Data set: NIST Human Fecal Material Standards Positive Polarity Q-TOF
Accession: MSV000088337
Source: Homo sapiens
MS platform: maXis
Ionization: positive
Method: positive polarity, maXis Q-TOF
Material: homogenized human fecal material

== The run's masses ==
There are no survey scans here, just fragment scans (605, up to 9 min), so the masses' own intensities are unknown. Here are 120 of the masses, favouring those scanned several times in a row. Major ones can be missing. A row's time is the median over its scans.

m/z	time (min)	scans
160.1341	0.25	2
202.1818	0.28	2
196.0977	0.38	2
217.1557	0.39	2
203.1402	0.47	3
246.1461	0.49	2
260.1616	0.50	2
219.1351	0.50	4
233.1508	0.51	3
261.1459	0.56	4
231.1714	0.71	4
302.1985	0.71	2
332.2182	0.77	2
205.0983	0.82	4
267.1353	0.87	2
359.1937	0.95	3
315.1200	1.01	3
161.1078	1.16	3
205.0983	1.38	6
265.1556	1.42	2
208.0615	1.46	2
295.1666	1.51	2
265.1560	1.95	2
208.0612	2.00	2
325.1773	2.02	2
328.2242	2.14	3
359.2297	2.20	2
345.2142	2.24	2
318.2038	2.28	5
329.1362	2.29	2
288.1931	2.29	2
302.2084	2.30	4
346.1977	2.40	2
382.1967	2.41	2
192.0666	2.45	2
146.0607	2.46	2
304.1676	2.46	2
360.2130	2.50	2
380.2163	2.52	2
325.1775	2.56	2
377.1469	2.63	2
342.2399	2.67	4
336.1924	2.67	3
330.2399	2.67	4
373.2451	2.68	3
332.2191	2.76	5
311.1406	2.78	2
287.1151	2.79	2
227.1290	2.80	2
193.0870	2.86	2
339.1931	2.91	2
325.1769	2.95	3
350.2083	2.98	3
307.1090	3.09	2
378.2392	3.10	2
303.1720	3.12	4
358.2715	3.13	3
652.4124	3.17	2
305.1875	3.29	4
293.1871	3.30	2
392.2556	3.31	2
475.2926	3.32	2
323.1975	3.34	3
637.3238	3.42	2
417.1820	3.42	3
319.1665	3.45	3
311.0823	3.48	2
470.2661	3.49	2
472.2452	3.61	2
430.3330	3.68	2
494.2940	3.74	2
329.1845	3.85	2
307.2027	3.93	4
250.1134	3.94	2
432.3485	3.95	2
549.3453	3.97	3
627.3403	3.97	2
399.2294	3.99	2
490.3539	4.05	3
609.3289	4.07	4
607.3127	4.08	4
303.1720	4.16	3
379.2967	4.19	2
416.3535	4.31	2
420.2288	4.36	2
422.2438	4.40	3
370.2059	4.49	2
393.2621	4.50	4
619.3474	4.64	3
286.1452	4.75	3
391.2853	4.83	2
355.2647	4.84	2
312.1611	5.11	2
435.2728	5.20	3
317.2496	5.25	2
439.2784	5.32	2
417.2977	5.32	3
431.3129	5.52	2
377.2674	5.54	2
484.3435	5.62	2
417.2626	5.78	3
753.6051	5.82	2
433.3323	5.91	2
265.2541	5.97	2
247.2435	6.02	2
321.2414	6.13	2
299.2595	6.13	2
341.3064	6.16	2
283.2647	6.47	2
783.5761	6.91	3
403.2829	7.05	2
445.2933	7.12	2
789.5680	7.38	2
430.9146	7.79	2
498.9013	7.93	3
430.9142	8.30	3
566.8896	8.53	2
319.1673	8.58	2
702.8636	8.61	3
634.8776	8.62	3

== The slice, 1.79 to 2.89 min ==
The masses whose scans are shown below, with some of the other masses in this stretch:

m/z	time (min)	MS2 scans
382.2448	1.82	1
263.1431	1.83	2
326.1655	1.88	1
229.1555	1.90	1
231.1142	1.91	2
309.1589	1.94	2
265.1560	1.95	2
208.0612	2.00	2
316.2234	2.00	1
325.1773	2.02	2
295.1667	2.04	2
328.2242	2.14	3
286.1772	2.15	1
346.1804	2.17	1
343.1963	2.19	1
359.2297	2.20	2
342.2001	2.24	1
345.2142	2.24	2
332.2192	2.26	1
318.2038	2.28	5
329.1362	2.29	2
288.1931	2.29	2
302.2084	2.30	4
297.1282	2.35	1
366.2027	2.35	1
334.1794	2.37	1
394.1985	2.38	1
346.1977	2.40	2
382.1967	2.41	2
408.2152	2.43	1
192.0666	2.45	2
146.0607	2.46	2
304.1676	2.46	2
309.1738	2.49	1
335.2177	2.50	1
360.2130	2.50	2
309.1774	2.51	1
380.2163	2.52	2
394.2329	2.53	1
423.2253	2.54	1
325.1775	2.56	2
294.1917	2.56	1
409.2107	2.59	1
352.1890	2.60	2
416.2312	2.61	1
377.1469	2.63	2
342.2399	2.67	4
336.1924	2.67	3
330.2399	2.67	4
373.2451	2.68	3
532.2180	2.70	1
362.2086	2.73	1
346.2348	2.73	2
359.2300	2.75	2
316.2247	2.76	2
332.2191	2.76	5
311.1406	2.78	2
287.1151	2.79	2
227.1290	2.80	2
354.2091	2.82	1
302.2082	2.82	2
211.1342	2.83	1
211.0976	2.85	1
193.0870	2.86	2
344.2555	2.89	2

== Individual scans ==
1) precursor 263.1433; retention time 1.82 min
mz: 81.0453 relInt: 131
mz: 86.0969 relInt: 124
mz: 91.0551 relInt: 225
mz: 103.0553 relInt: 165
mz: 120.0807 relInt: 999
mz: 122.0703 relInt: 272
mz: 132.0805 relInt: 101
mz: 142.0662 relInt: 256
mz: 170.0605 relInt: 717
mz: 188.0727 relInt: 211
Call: Fragments with one fitting formula: 103.0553 C8H7+, 91.0551 C7H7+, 86.0969 C5H12N+. Commonly read as 91.0551 (benzyl or tropylium), though other structures fit.

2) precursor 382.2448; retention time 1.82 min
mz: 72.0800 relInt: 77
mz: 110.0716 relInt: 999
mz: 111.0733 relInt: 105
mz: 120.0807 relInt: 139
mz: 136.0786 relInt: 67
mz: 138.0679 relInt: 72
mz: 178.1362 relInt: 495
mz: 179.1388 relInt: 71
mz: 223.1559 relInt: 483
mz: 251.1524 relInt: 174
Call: C18H32N5O4+; most likely C18H31N5O4 as [M+H]+. No structure assigned. Confidence 0.96. Class: Polypeptides.
Peak assignments:
- 72.0800 = C4H10N+
- 110.0716 = C5H8N3+
- 120.0807 = C8H10N+
- 178.1362 = C12H18O+•
- 223.1559 = C11H19N4O+
- 251.1524 = C14H21NO3+•
Chance of each structure for C18H31N5O4 [M+H]+:
- 0.16 CC(C)CC(NC(=O)C(CC(C)C)NC(=O)C(N)Cc1cnc[nH]1)C(=O)O
- 0.08 CCC(C)C(NC(=O)C(CC(C)C)NC(=O)C(N)Cc1cnc[nH]1)C(=O)O
- 0.08 CCC(C)C(NC(=O)C(NC(=O)C(N)Cc1cnc[nH]1)C(C)CC)C(=O)O
- 0.06 CCC(C)C(NC(=O)C(N)Cc1cnc[nH]1)C(=O)NC(CC(C)C)C(=O)O
- 0.62 not listed

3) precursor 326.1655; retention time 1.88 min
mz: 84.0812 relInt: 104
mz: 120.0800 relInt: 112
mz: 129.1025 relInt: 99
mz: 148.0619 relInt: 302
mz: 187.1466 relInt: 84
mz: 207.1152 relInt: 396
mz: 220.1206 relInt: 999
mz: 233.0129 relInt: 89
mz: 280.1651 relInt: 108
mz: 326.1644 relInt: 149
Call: Fragments with one fitting formula: 84.0812 C5H10N+.

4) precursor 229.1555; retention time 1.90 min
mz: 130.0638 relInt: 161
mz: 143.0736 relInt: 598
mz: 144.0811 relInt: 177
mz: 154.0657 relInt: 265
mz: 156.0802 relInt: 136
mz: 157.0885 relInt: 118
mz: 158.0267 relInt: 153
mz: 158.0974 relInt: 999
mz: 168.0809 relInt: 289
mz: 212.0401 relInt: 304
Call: Best ion formula, uncertain: C11H21N2O3+. May be an in-source fragment. Confidence 0.69.
Peak assignments:
- 143.0736 = C10H9N+•
- 144.0811 = C10H10N+
- 157.0885 = C11H11N+•
- 158.0974 = C11H12N+

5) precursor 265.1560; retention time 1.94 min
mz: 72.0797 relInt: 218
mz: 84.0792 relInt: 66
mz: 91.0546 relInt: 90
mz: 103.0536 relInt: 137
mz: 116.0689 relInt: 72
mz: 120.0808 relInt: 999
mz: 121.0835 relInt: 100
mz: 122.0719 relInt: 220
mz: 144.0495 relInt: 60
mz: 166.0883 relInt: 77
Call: C14H21N2O3+; most likely C14H20N2O3 as [M+H]+. No structure assigned. This scan alone may not settle the call. Confidence 0.85.
Peak assignments:
- 91.0546 = C7H7+
- 103.0536 = C8H7+
- 120.0808 = C8H10N+
- 122.0719 = C8H10O+•
Chance of each structure for C14H20N2O3 [M+H]+:
- 0.07 CC(C)NCC(=O)NC(Cc1ccccc1)C(=O)O
- 0.04 Valylphenylalanine, CC(C)C(N)C(=O)NC(Cc1ccccc1)C(=O)O
- 0.89 not listed

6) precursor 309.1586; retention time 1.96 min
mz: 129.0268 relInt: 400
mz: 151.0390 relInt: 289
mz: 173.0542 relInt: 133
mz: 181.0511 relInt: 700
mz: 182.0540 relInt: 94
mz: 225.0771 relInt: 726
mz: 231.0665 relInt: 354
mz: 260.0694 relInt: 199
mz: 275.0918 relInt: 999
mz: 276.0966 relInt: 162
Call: Not annotated.

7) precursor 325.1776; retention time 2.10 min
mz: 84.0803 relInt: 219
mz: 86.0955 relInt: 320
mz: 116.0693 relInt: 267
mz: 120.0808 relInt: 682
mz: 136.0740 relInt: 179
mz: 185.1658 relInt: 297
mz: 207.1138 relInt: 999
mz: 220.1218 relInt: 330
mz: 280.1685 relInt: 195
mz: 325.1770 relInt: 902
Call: Probably not a sample metabolite as such: calcium adduct ion, CaC12H31NO6+. Confidence 0.54.

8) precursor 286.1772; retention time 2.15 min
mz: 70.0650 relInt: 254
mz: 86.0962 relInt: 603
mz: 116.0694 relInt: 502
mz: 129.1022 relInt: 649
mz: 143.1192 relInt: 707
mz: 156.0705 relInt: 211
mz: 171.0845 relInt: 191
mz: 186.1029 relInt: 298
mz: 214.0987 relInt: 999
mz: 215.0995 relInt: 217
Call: Composition C13H24N3O4+; not identified further. This scan alone may not settle the call.

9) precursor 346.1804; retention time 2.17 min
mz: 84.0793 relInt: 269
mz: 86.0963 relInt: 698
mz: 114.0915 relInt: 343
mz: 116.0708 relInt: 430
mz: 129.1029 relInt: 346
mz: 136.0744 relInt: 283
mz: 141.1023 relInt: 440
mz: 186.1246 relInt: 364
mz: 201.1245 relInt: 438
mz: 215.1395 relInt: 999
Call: Fragments with one fitting formula: 129.1029 C6H13N2O+, 116.0708 C5H10NO2+, 86.0963 C5H12N+. Commonly read as 86.0963 (leucine or isoleucine immonium), though other structures fit.

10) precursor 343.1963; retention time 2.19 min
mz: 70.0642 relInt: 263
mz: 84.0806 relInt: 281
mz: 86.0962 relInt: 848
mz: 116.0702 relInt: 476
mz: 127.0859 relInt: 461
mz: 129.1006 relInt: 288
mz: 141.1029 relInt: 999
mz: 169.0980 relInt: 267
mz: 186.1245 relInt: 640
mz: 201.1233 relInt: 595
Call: Fragments with one fitting formula: 141.1029 C7H13N2O+, 116.0702 C5H10NO2+, 86.0962 C5H12N+, 84.0806 C5H10N+, 70.0642 C4H8N+. Commonly read as 86.0962 (leucine or isoleucine immonium), 84.0806 (lysine or pipecolate immonium), 70.0642 (proline immonium), though other structures fit.

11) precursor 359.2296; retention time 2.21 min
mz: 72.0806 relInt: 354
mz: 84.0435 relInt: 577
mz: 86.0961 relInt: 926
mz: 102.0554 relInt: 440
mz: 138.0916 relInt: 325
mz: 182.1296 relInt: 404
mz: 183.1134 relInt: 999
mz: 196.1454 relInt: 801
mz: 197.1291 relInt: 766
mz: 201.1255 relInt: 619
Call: [M+H]+ of C16H30N4O5; a weak lead is Gln-Val-Leu, CC(C)CC(NC(=O)C(NC(=O)C(N)CCC(N)=O)C(C)C)C(=O)O or something close to it. Confidence 0.51.
Peak assignments:
- 72.0806 = C4H10N+
- 86.0961 = C5H12N+
- 102.0554 = C4H8NO2+
- 138.0916 = C8H12NO+
- 182.1296 = C9H16N3O+
- 183.1134 = C9H15N2O2+
- 196.1454 = C10H18N3O+
- 197.1291 = C10H17N2O2+
Chance of each structure for C16H30N4O5 [M+H]+:
- 0.33 Gln-Val-Leu, CC(C)CC(NC(=O)C(NC(=O)C(N)CCC(N)=O)C(C)C)C(=O)O
- 0.12 Gln-Val-Ile, CCC(C)C(NC(=O)C(NC(=O)C(N)CCC(N)=O)C(C)C)C(=O)O
- 0.55 not listed

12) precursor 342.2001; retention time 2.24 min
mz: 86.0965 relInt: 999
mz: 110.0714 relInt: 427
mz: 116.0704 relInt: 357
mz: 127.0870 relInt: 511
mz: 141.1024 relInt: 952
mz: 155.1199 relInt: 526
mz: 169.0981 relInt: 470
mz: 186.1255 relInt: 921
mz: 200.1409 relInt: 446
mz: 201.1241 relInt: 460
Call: Fragments with one fitting formula: 127.0870 C6H11N2O+, 116.0704 C5H10NO2+, 86.0965 C5H12N+. Commonly read as 86.0965 (leucine or isoleucine immonium), though other structures fit.

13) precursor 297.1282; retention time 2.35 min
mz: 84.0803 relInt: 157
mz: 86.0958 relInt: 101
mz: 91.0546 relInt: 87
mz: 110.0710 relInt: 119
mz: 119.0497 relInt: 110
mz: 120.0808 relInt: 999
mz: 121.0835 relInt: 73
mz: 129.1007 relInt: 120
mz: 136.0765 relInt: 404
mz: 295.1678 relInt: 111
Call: [M+H]+ of C14H20N2O3S; a weak lead is H-Phe-Met-OH, CSCCC(NC(=O)C(N)Cc1ccccc1)C(=O)O or something close to it. Confidence 0.68. Class: Carboxylic acids and derivatives.
Peak assignments:
- 84.0803 = C5H10N+
- 86.0958 = C5H12N+
- 91.0546 = C7H7+
- 119.0497 = C8H7O+
- 120.0808 = C8H10N+
- 136.0765 = C8H10NO+

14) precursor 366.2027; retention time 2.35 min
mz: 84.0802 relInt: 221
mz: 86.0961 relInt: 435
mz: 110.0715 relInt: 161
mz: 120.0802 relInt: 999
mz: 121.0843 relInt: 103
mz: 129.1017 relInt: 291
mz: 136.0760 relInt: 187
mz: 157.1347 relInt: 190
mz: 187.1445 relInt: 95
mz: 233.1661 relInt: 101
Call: C18H28N3O5+; most likely C18H27N3O5 as [M+H]+. No structure assigned. Confidence 0.96. Class: Polypeptides.
Peak assignments:
- 84.0802 = C5H10N+
- 86.0961 = C5H12N+
- 110.0715 = C5H8N3+
- 120.0802 = C8H10N+
- 129.1017 = C6H13N2O+
- 136.0760 = C8H10NO+
- 157.1347 = C8H17N2O+
- 187.1445 = C9H19N2O2+
- 233.1661 = C14H21N2O+
Chance of each structure for C18H27N3O5 [M+H]+:
- 0.15 Leu-Phe-Ser, CC(C)CC(N)C(=O)NC(Cc1ccccc1)C(=O)NC(CO)C(=O)O
- 0.04 Leu-Ser-Phe, CC(C)CC(N)C(=O)NC(CO)C(=O)NC(Cc1ccccc1)C(=O)O
- 0.81 not listed

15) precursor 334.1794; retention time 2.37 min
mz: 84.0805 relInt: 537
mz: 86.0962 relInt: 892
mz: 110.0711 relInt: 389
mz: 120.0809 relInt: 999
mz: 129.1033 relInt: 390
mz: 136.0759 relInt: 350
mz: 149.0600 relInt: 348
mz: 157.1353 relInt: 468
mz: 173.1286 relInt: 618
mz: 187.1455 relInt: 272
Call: C14H28N3O4S+; most likely C14H27N3O4S as [M+H]+. No structure assigned. This scan alone may not settle the call. Confidence 0.85.
Peak assignments:
- 84.0805 = C5H10N+
- 86.0962 = C5H12N+
- 110.0711 = C5H8N3+
- 120.0809 = C8H10N+
- 129.1033 = C6H13N2O+
- 136.0759 = C8H10NO+
- 149.0600 = C9H9O2+
- 173.1286 = C8H17N2O2+
- 187.1455 = C9H19N2O2+

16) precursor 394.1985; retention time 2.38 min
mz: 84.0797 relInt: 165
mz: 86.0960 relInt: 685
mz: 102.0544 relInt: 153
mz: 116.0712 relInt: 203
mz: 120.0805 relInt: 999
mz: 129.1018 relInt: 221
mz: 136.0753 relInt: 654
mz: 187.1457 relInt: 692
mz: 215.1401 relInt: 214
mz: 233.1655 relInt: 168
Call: Fragments with one fitting formula: 120.0805 C8H10N+, 116.0712 C5H10NO2+, 102.0544 C4H8NO2+, 86.0960 C5H12N+. Commonly read as 120.0805 (phenylalanine immonium), 86.0960 (leucine or isoleucine immonium), though other structures fit.

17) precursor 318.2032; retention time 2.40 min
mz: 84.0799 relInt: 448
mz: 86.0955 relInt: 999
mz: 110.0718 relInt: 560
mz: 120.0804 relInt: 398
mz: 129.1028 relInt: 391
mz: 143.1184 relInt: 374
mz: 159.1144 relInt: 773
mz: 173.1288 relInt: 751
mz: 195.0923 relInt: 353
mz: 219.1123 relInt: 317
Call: C14H28N3O5+; most likely C14H27N3O5 as [M+H]+. No structure assigned. This scan alone may not settle the call. Confidence 0.90.
Peak assignments:
- 84.0799 = C5H10N+
- 86.0955 = C5H12N+
- 110.0718 = C5H8N3+
- 120.0804 = C8H10N+
- 129.1028 = C6H13N2O+
- 143.1184 = C7H15N2O+
- 173.1288 = C8H17N2O2+
- 219.1123 = C12H15N2O2+
Chance of each structure for C14H27N3O5 [M+H]+:
- 0.06 Ser-Val-Ile, CCC(C)C(NC(=O)C(NC(=O)C(N)CO)C(C)C)C(=O)O
- 0.06 Ser-Ile-Val, CCC(C)C(NC(=O)C(N)CO)C(=O)NC(C(=O)O)C(C)C
- 0.05 Leu-Ser-Val, CC(C)CC(N)C(=O)NC(CO)C(=O)NC(C(=O)O)C(C)C
- 0.04 Ser-Leu-Val, CC(C)CC(NC(=O)C(N)CO)C(=O)NC(C(=O)O)C(C)C
- 0.04 Ser-Val-Leu, CC(C)CC(NC(=O)C(NC(=O)C(N)CO)C(C)C)C(=O)O
- 0.75 not listed

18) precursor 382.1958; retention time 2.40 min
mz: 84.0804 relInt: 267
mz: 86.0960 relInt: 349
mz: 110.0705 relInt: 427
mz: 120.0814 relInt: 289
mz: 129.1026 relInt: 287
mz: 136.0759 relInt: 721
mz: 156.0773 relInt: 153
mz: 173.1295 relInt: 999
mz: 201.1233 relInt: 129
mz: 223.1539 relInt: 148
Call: [M+H]+ of C18H27N3O6; a weak lead is Leu-Tyr-Ser, CC(C)CC(N)C(=O)NC(Cc1ccc(O)cc1)C(=O)NC(CO)C(=O)O or something close to it. Confidence 0.52.
Peak assignments:
- 84.0804 = C5H10N+
- 86.0960 = C5H12N+
- 110.0705 = C5H8N3+
- 120.0814 = C8H10N+
- 129.1026 = C6H13N2O+
- 136.0759 = C8H10NO+
- 156.0773 = C6H10N3O2+
- 173.1295 = C8H17N2O2+
- 201.1233 = C9H17N2O3+
- 223.1539 = C10H23O5+

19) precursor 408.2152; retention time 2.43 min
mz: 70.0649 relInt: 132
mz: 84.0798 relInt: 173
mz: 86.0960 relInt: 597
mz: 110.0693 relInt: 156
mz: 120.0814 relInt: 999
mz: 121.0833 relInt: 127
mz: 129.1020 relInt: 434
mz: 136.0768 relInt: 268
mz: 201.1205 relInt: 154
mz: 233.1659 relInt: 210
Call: C20H30N3O6+; most likely C20H29N3O6 as [M+H]+. No structure assigned. Confidence 0.84.
Peak assignments:
- 70.0649 = C4H8N+
- 86.0960 = C5H12N+
- 120.0814 = C8H10N+
- 129.1020 = C6H13N2O+
- 136.0768 = C8H10NO+
- 233.1659 = C14H21N2O+
Chance of each structure for C20H29N3O6 [M+H]+:
- 0.22 Leu-Phe-Glu, CC(C)CC(N)C(=O)NC(Cc1ccccc1)C(=O)NC(CCC(=O)O)C(=O)O
- 0.11 Phe-Leu-Glu, CC(C)CC(NC(=O)C(N)Cc1ccccc1)C(=O)NC(CCC(=O)O)C(=O)O
- 0.04 Leu-Glu-Phe, CC(C)CC(N)C(=O)NC(CCC(=O)O)C(=O)NC(Cc1ccccc1)C(=O)O
- 0.04 Phe-Ile-Glu, CCC(C)C(NC(=O)C(N)Cc1ccccc1)C(=O)NC(CCC(=O)O)C(=O)O
- 0.03 Glu-Leu-Phe, CC(C)CC(NC(=O)C(N)CCC(=O)O)C(=O)NC(Cc1ccccc1)C(=O)O
- 0.56 not listed

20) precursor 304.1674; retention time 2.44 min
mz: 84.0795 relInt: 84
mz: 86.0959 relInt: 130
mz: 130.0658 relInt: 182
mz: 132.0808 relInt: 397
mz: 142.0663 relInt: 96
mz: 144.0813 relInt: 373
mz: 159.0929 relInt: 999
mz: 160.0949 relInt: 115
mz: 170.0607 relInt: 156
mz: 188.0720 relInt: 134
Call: Likely tryptophylvaline, CC(C)C(NC(=O)C(N)Cc1c[nH]c2ccccc12)C(=O)O or a close isomer (C16H21N3O3, [M+H]+). Confidence 0.70. Class: Carboxylic acids and derivatives.
Peak assignments:
- 86.0959 = C5H12N+
- 130.0658 = C9H8N+
- 132.0808 = C9H10N+
- 142.0663 = C10H8N+
- 144.0813 = C10H10N+
- 159.0929 = C10H11N2+
- 170.0607 = C11H8NO+
- 188.0720 = C11H10NO2+

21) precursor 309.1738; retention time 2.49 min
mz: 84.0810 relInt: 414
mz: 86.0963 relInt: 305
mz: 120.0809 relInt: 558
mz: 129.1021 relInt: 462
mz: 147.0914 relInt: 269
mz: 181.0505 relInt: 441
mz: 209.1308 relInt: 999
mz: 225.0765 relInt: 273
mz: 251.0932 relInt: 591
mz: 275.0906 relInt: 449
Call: Fragments with one fitting formula: 147.0914 C9H11N2+, 120.0809 C8H10N+, 86.0963 C5H12N+, 84.0810 C5H10N+. Commonly read as 120.0809 (phenylalanine immonium), 86.0963 (leucine or isoleucine immonium), 84.0810 (lysine or pipecolate immonium), though other structures fit.

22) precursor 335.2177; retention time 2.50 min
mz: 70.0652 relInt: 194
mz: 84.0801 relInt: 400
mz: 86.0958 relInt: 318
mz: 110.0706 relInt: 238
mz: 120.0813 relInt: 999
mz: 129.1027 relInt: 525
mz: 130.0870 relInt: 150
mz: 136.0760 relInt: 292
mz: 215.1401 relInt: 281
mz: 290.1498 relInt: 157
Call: Fragments with one fitting formula: 130.0870 C6H12NO2+, 129.1027 C6H13N2O+, 120.0813 C8H10N+, 110.0706 C5H8N3+, 86.0958 C5H12N+, 84.0801 C5H10N+, 70.0652 C4H8N+. Commonly read as 120.0813 (phenylalanine immonium), 110.0706 (histidine immonium), 86.0958 (leucine or isoleucine immonium), though other structures fit.

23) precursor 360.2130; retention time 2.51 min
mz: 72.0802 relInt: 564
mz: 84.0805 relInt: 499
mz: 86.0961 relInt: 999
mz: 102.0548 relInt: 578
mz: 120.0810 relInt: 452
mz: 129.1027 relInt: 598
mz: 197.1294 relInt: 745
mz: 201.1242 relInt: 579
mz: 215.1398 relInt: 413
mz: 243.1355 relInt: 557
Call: C16H30N3O6+; most likely C16H29N3O6 as [M+H]+. No structure assigned. This scan alone may not settle the call. Confidence 0.82.
Peak assignments:
- 72.0802 = C4H10N+
- 84.0805 = C5H10N+
- 86.0961 = C5H12N+
- 102.0548 = C4H8NO2+
- 120.0810 = C8H10N+
- 129.1027 = C6H13N2O+
- 197.1294 = C10H17N2O2+
- 201.1242 = C9H17N2O3+
- 215.1398 = C10H19N2O3+
- 243.1355 = C11H19N2O4+
Chance of each structure for C16H29N3O6 [M+H]+:
- 0.09 Glu-Val-Leu, CC(C)CC(NC(=O)C(NC(=O)C(N)CCC(=O)O)C(C)C)C(=O)O
- 0.07 Glu-Leu-Val, CC(C)CC(NC(=O)C(N)CCC(=O)O)C(=O)NC(C(=O)O)C(C)C
- 0.03 Glu-Val-Ile, CCC(C)C(NC(=O)C(NC(=O)C(N)CCC(=O)O)C(C)C)C(=O)O
- 0.03 Glu-Ile-Val, CCC(C)C(NC(=O)C(N)CCC(=O)O)C(=O)NC(C(=O)O)C(C)C
- 0.78 not listed

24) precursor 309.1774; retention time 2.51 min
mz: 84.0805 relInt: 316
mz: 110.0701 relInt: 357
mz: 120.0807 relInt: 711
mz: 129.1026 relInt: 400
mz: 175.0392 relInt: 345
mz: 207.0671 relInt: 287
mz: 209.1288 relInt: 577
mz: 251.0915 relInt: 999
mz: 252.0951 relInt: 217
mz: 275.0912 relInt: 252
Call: Fragments with one fitting formula: 129.1026 C6H13N2O+, 84.0805 C5H10N+. Commonly read as 84.0805 (lysine or pipecolate immonium), though other structures fit.

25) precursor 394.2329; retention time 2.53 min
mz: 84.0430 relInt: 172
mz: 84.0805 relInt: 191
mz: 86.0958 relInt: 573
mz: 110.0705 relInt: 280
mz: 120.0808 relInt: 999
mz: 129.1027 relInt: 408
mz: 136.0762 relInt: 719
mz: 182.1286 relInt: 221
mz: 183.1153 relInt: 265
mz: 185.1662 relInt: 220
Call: C20H32N3O5+; most likely C20H31N3O5 as [M+H]+. No structure assigned. Confidence 0.71.
Peak assignments:
- 84.0805 = C5H10N+
- 86.0958 = C5H12N+
- 110.0705 = C5H8N3+
- 120.0808 = C8H10N+
- 129.1027 = C6H13N2O+
- 136.0762 = C8H10NO+
- 182.1286 = C9H16N3O+
- 185.1662 = C10H21N2O+

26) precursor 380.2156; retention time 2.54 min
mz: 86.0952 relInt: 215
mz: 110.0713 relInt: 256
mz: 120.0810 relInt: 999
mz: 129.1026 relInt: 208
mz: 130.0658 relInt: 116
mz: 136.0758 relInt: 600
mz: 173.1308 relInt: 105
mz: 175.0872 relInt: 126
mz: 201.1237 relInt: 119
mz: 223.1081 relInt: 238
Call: Fragments with one fitting formula: 130.0658 C9H8N+, 120.0810 C8H10N+. Commonly read as 120.0810 (phenylalanine immonium), though other structures fit.

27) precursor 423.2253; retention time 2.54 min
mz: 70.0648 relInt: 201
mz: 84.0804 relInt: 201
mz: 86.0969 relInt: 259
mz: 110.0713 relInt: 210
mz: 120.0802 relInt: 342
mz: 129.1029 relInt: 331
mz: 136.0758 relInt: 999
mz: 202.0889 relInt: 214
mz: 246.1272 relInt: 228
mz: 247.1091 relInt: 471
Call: [M+H]+ of C20H30N4O6; a weak lead is Gln-Tyr-Leu, CC(C)CC(NC(=O)C(Cc1ccc(O)cc1)NC(=O)C(N)CCC(N)=O)C(=O)O or something close to it. Confidence 0.51. Class: Polypeptides.
Peak assignments:
- 70.0648 = C4H8N+
- 84.0804 = C5H10N+
- 86.0969 = C5H12N+
- 110.0713 = C5H8N3+
- 120.0802 = C8H10N+
- 129.1029 = C6H13N2O+
- 136.0758 = C8H10NO+
- 246.1272 = C18H16N+
- 247.1091 = C13H15N2O3+

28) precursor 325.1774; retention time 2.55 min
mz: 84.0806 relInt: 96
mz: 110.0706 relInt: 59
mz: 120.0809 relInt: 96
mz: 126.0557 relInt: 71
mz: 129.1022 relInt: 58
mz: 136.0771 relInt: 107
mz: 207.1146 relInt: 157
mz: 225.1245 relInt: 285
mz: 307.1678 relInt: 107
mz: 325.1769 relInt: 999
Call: Best ion formula, uncertain: C16H25N2O5+. This scan alone may not settle the call. Confidence 0.73.
Peak assignments:
- 84.0806 = C5H10N+
- 120.0809 = C8H10N+
- 126.0557 = C6H8NO2+
- 129.1022 = C6H13N2O+
- 225.1245 = C11H17N2O3+
- 325.1769 = precursor

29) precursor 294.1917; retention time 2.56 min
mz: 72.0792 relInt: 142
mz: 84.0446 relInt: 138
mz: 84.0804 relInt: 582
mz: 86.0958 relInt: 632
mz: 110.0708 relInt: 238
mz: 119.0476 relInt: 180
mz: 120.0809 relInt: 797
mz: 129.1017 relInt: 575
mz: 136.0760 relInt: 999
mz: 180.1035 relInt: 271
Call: Tentative formulas, best first: C13H28NO6+ 0.35. Fragments with one fitting formula: 110.0708 C5H8N3+, 86.0958 C5H12N+, 84.0804 C5H10N+, 84.0446 C4H6NO+. Commonly read as 110.0708 (histidine immonium), 86.0958 (leucine or isoleucine immonium), 84.0804 (lysine or pipecolate immonium), though other structures fit.

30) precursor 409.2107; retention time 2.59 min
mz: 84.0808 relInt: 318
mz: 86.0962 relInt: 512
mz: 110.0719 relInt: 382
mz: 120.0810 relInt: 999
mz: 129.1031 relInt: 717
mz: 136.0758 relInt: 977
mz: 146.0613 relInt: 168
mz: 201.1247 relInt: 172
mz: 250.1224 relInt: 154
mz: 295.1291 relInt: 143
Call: [M+H]+ of C19H28N4O6; a weak lead is Tyr-Leu-Asn, CC(C)CC(NC(=O)C(N)Cc1ccc(O)cc1)C(=O)NC(CC(N)=O)C(=O)O or something close to it. Confidence 0.51.
Peak assignments:
- 84.0808 = C5H10N+
- 86.0962 = C5H12N+
- 110.0719 = C5H8N3+
- 120.0810 = C8H10N+
- 129.1031 = C6H13N2O+
- 136.0758 = C8H10NO+
- 201.1247 = C9H17N2O3+
- 250.1224 = C17H16NO+
- 295.1291 = C14H19N2O5+

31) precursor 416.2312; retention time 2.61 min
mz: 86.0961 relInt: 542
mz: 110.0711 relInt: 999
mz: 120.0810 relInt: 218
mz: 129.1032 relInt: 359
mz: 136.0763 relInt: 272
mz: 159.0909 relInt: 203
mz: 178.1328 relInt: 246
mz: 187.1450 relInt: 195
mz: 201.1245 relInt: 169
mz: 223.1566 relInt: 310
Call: [M+H]+ of C21H29N5O4; a weak lead is CC(C)CC(NC(=O)C(N)Cc1cnc[nH]1)C(=O)NC(Cc1ccccc1)C(=O)O or something close to it. Confidence 0.52. Class: Polypeptides.
Peak assignments:
- 86.0961 = C5H12N+
- 110.0711 = C5H8N3+
- 120.0810 = C8H10N+
- 129.1032 = C6H13N2O+
- 136.0763 = C8H10NO+
- 159.0909 = C10H11N2+
- 187.1450 = C9H19N2O2+
- 201.1245 = C9H17N2O3+
- 223.1566 = C11H19N4O+
Chance of each structure for C21H29N5O4 [M+H]+:
- 0.04 CC(C)CC(N)C(=O)NC(Cc1cnc[nH]1)C(=O)NC(Cc1ccccc1)C(=O)O
- 0.04 CC(C)CC(NC(=O)C(N)Cc1cnc[nH]1)C(=O)NC(Cc1ccccc1)C(=O)O
- 0.03 CCC(C)C(NC(=O)C(N)Cc1cnc[nH]1)C(=O)NC(Cc1ccccc1)C(=O)O
- 0.89 not listed

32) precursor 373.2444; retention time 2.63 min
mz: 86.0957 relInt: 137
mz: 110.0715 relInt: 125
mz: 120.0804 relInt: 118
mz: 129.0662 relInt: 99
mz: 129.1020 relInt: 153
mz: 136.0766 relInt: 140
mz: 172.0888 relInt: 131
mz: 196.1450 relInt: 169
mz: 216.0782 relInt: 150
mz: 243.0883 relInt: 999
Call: Fragments with one fitting formula: 136.0766 C8H10NO+, 120.0804 C8H10N+, 86.0957 C5H12N+.

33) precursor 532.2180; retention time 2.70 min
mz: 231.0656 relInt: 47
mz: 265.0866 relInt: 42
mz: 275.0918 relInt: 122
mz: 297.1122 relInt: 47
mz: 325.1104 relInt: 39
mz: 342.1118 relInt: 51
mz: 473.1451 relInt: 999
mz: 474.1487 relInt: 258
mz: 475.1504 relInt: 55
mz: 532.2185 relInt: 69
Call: Tentative formulas, best first: C25H35NNaO10+ 0.11. Mass differences fit C3H9N to 473.1451.

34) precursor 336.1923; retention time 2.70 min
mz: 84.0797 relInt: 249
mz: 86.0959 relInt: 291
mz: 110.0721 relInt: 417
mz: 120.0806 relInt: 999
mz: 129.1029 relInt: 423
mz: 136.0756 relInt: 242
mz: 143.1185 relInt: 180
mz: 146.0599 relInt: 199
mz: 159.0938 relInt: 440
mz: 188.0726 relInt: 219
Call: C17H26N3O4+; most likely C17H25N3O4 as [M+H]+. No structure assigned. Confidence 0.94.
Peak assignments:
- 86.0959 = C5H12N+
- 110.0721 = C5H8N3+
- 120.0806 = C8H10N+
- 129.1029 = C6H13N2O+
- 136.0756 = C8H10NO+
- 143.1185 = C7H15N2O+
- 146.0599 = C9H8NO+
Chance of each structure for C17H25N3O4 [M+H]+:
- 0.14 Gly-Leu-Phe, CC(C)CC(NC(=O)CN)C(=O)NC(Cc1ccccc1)C(=O)O
- 0.06 Ala-Val-Phe, CC(N)C(=O)NC(C(=O)NC(Cc1ccccc1)C(=O)O)C(C)C
- 0.06 Val-Ala-Phe, CC(NC(=O)C(N)C(C)C)C(=O)NC(Cc1ccccc1)C(=O)O
- 0.03 Leu-Gly-Phe, CC(C)CC(N)C(=O)NCC(=O)NC(Cc1ccccc1)C(=O)O
- 0.71 not listed

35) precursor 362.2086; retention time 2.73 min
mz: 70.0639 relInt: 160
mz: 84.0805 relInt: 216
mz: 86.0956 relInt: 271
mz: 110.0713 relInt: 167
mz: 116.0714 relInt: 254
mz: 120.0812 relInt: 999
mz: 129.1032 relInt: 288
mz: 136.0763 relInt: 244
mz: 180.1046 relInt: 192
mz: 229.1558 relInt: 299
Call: Best ion formula, uncertain: C19H28N3O4+. This spectrum alone may not be enough to confirm it. Confidence 0.59.
Peak assignments:
- 84.0805 = C5H10N+
- 86.0956 = C5H12N+
- 110.0713 = C5H8N3+
- 116.0714 = C5H10NO2+
- 120.0812 = C8H10N+
- 129.1032 = C6H13N2O+
- 136.0763 = C8H10NO+
- 229.1558 = C11H21N2O3+
Chance of each structure for C19H27N3O4 [M+H]+:
- 0.30 Val-Phe-Pro, CC(C)C(N)C(=O)NC(Cc1ccccc1)C(=O)N1CCCC1C(=O)O
- 0.70 not listed

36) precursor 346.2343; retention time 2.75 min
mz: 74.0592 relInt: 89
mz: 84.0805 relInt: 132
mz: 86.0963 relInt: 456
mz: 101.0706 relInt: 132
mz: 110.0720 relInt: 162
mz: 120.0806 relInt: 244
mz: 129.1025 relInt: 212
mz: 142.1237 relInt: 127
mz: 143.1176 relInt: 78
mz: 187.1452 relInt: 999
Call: C16H32N3O5+; most likely C16H31N3O5 as [M+H]+. No structure assigned. Confidence 0.83.
Peak assignments:
- 74.0592 = C3H8NO+
- 84.0805 = C5H10N+
- 86.0963 = C5H12N+
- 101.0706 = C4H9N2O+
- 110.0720 = C5H8N3+
- 120.0806 = C8H10N+
- 129.1025 = C6H13N2O+
- 142.1237 = C8H16NO+
- 143.1176 = C7H15N2O+
- 187.1452 = C9H19N2O2+

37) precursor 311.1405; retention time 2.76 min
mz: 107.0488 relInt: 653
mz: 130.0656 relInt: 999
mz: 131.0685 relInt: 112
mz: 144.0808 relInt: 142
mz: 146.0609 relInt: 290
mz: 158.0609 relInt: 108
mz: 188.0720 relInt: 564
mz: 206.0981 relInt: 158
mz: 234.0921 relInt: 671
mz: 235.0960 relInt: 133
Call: [M+H]+ of C18H18N2O3; a weak lead is O=C(O)C(Cc1c[nH]c2ccccc12)NCc1ccc(O)cc1 or something close to it. Confidence 0.51.
Peak assignments:
- 107.0488 = C7H7O+
- 130.0656 = C9H8N+
- 144.0808 = C10H10N+
- 146.0609 = C9H8NO+
- 158.0609 = C10H8NO+
- 188.0720 = C11H10NO2+
- 234.0921 = C16H12NO+ (C2H7NO2 lost)
Chance of each structure for C18H18N2O3 [M+H]+:
- 0.28 O=C(O)C(Cc1c[nH]c2ccccc12)NCc1ccc(O)cc1
- 0.04 O=C(O)C(Cc1c[nH]c2ccccc12)NCc1ccccc1O
- 0.68 not listed

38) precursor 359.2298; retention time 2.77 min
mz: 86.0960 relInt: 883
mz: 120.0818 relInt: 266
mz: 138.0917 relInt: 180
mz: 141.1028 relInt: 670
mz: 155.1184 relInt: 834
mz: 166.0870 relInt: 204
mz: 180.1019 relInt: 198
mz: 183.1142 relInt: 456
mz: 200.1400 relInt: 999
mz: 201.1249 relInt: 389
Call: [M+H]+ of C16H30N4O5; a weak lead is Asn-Ile-Leu, CCC(C)C(NC(=O)C(N)CC(N)=O)C(=O)NC(CC(C)C)C(=O)O or something close to it. Confidence 0.52. Class: Polypeptides.
Peak assignments:
- 86.0960 = C5H12N+
- 120.0818 = C8H10N+
- 138.0917 = C8H12NO+
- 141.1028 = C7H13N2O+
- 155.1184 = C8H15N2O+
- 166.0870 = C9H12NO2+
- 180.1019 = C10H14NO2+
- 200.1400 = C9H18N3O2+

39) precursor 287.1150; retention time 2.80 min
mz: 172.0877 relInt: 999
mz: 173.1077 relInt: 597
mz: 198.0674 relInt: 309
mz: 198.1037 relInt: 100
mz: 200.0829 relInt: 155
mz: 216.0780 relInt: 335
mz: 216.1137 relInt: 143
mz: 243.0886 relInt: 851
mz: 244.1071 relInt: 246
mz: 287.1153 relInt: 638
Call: [M+H]+ of C14H14N4O3, probably 10-(2-hydroxyethyl)-7,8-dimethylbenzo[g]pteridine-2,4-dione, Cc1cc2nc3c(=O)[nH]c(=O)nc-3n(CCO)c2cc1C. Confidence 0.77. Class: Pteridines and derivatives.
Peak assignments:
- 172.0877 = C10H10N3+
- 173.1077 = C11H13N2+
- 198.0674 = C11H8N3O+ (C3H7NO2 lost)
- 198.1037 = C12H12N3+ (C2H3NO3 lost)
- 200.0829 = C11H10N3O+ (C3H5NO2 lost)
- 216.0780 = C11H10N3O2+ (C3H5NO lost)
- 216.1137 = C12H14N3O+ (C2HNO2 lost)
- 243.0886 = C12H11N4O2+ (C2H4O lost)
- 244.1071 = C13H14N3O2+ (HNCO lost)
- 287.1153 = precursor
Chance of each structure for C14H14N4O3 [M+H]+:
- 0.77 10-(2-hydroxyethyl)-7,8-dimethylbenzo[g]pteridine-2,4-dione, Cc1cc2nc3c(=O)[nH]c(=O)nc-3n(CCO)c2cc1C
- 0.23 not listed

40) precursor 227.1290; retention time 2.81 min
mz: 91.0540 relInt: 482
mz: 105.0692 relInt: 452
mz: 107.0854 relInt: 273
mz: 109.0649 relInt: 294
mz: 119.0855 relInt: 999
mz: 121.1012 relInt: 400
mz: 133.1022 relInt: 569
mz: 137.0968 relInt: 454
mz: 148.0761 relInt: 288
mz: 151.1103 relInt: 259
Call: C12H19O4+; most likely C12H18O4 as [M+H]+. No structure assigned. Confidence 0.74.
Peak assignments:
- 91.0540 = C7H7+
- 105.0692 = C8H9+
- 107.0854 = C8H11+
- 109.0649 = C7H9O+
- 119.0855 = C9H11+
- 121.1012 = C9H13+
- 133.1022 = C10H13+ (C2H6O4 lost)
- 137.0968 = C9H13O+ (C3H6O3 lost)

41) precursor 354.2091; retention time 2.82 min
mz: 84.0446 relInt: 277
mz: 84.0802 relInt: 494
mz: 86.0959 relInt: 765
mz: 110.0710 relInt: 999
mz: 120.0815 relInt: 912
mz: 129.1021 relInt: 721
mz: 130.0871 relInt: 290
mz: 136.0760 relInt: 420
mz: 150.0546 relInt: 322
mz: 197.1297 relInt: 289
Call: Fragments with one fitting formula: 130.0871 C6H12NO2+, 120.0815 C8H10N+, 110.0710 C5H8N3+, 86.0959 C5H12N+, 84.0802 C5H10N+, 84.0446 C4H6NO+. Commonly read as 120.0815 (phenylalanine immonium), 110.0710 (histidine immonium), 86.0959 (leucine or isoleucine immonium), though other structures fit.

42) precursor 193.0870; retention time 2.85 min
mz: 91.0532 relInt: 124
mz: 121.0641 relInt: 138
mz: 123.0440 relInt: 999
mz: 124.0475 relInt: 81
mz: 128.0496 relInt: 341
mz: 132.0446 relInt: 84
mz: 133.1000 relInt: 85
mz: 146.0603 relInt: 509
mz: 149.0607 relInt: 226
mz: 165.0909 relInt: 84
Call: Tentatively O=C(O)CCCCc1cc(O)cc(O)c1 (C11H14O4, [M+H-H2O]+). Confidence 0.53.
Peak assignments:
- 121.0641 = C8H9O+ (C3H4O2 lost)
- 123.0440 = C7H7O2+ (C4H6O lost)
- 149.0607 = C9H9O2+ (C2H4O lost)
- 165.0909 = C10H13O2+ (CO lost)
Chance of each structure for C11H14O4 [M+H-H2O]+:
- 0.53 O=C(O)CCCCc1cc(O)cc(O)c1
- 0.03 2-(3,5-dihydroxyphenyl)pentanoic acid, CCCC(C(=O)O)c1cc(O)cc(O)c1
- 0.44 not listed

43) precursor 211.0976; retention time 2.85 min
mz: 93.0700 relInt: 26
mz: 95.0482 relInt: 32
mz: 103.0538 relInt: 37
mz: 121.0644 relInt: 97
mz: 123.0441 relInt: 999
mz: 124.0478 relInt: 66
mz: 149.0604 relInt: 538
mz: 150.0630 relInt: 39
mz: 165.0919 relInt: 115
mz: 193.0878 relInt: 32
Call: Appears at about the same time as scan 42, and the two masses fit one molecule, C11H14O4, as [M+H-H2O]+ there and [M+H]+ here. Tentatively O=C(O)CCCCc1cc(O)cc(O)c1 (C11H14O4, [M+H]+). Confidence 0.59.
Peak assignments:
- 121.0644 = C8H9O+ (C3H6O3 lost)
- 123.0441 = C7H7O2+ (C4H8O2 lost)
- 149.0604 = C9H9O2+ (C2H6O2 lost)
- 165.0919 = C10H13O2+ (CH2O2 lost)
Chance of each structure for C11H14O4 [M+H]+:
- 0.59 O=C(O)CCCCc1cc(O)cc(O)c1
- 0.06 5-34DiHydroxyPhenylValeric acid, O=C(O)CCCCc1ccc(O)c(O)c1
- 0.35 not listed

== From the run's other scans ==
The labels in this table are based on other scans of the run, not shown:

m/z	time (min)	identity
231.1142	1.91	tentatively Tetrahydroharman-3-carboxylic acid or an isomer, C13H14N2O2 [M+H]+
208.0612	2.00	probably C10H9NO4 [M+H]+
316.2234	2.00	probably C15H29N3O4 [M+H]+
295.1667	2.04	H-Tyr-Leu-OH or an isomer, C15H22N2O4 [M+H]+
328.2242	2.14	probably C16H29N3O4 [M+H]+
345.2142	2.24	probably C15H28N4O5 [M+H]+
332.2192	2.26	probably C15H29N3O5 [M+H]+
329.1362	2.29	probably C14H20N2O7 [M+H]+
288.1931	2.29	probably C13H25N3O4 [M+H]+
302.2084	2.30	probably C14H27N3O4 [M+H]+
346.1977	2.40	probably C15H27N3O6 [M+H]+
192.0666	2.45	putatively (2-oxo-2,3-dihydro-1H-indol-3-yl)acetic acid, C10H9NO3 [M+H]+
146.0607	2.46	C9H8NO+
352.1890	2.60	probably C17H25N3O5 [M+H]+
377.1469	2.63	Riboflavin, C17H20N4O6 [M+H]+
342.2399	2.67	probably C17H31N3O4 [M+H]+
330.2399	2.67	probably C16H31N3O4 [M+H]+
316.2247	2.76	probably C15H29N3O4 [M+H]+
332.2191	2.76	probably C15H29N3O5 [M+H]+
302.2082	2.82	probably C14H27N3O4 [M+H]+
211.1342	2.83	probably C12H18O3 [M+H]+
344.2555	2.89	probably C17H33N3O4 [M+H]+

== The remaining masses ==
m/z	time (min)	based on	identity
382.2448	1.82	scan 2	probably C18H31N5O4 [M+H]+
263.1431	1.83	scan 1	no label
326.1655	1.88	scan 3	no label
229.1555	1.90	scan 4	tentatively C11H21N2O3+
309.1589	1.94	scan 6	no label
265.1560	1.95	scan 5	probably C14H20N2O3 [M+H]+
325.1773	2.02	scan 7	probably a calcium adduct ion
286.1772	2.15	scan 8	probably C13H24N3O4+
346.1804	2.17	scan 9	no label
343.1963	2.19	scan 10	no label
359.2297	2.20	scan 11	tentatively Gln-Val-Leu or an isomer, C16H30N4O5 [M+H]+
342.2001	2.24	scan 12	no label
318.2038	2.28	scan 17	probably C14H27N3O5 [M+H]+
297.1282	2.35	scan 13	tentatively H-Phe-Met-OH or an isomer, C14H20N2O3S [M+H]+
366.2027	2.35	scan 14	probably C18H27N3O5 [M+H]+
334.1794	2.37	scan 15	probably C14H27N3O4S [M+H]+
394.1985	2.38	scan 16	no label
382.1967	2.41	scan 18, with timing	tentatively Leu-Tyr-Ser or an isomer, C18H27N3O6 [M+H]+, though it may just be [M+Na]+ of the molecule that gives 360.2130 (C16H29N3O6)
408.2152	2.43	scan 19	probably C20H29N3O6 [M+H]+
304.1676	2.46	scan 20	likely tryptophylvaline or an isomer, C16H21N3O3 [M+H]+
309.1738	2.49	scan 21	no label
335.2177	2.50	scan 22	no label
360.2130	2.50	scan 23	probably C16H29N3O6 [M+H]+
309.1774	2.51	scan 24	no label
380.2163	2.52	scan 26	no label
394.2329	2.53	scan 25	probably C20H31N3O5 [M+H]+
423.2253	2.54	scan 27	tentatively Gln-Tyr-Leu or an isomer, C20H30N4O6 [M+H]+
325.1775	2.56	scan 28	tentatively C16H25N2O5+
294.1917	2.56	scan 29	no label
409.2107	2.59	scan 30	tentatively Tyr-Leu-Asn or an isomer, C19H28N4O6 [M+H]+
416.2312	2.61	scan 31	tentatively CC(C)CC(NC(=O)C(N)Cc1cnc[nH]1)C(=O)NC(Cc1ccccc1)C(=O)O or an isomer, C21H29N5O4 [M+H]+
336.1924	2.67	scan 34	probably C17H25N3O4 [M+H]+
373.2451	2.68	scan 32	no label
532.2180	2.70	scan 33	no label
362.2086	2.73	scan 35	tentatively C19H28N3O4+
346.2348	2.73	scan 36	probably C16H31N3O5 [M+H]+
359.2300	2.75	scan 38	tentatively Asn-Ile-Leu or an isomer, C16H30N4O5 [M+H]+
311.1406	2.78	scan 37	tentatively O=C(O)C(Cc1c[nH]c2ccccc12)NCc1ccc(O)cc1 or an isomer, C18H18N2O3 [M+H]+
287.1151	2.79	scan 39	likely 10-(2-hydroxyethyl)-7,8-dimethylbenzo[g]pteridine-2,4-dione, C14H14N4O3 [M+H]+
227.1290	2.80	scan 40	probably C12H18O4 [M+H]+
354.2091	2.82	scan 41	no label
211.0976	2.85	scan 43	tentatively O=C(O)CCCCc1cc(O)cc(O)c1, C11H14O4 [M+H]+
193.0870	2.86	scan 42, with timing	probably [M+H-H2O]+ of the molecule that gives 211.0976 (tentatively O=C(O)CCCCc1cc(O)cc(O)c1)

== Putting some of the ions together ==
- At 2.85 min, 2 masses probably come from one molecule, tentatively O=C(O)CCCCc1cc(O)cc(O)c1 (C11H14O4): 211.0976 [M+H]+ and 193.0870 [M+H-H2O]+.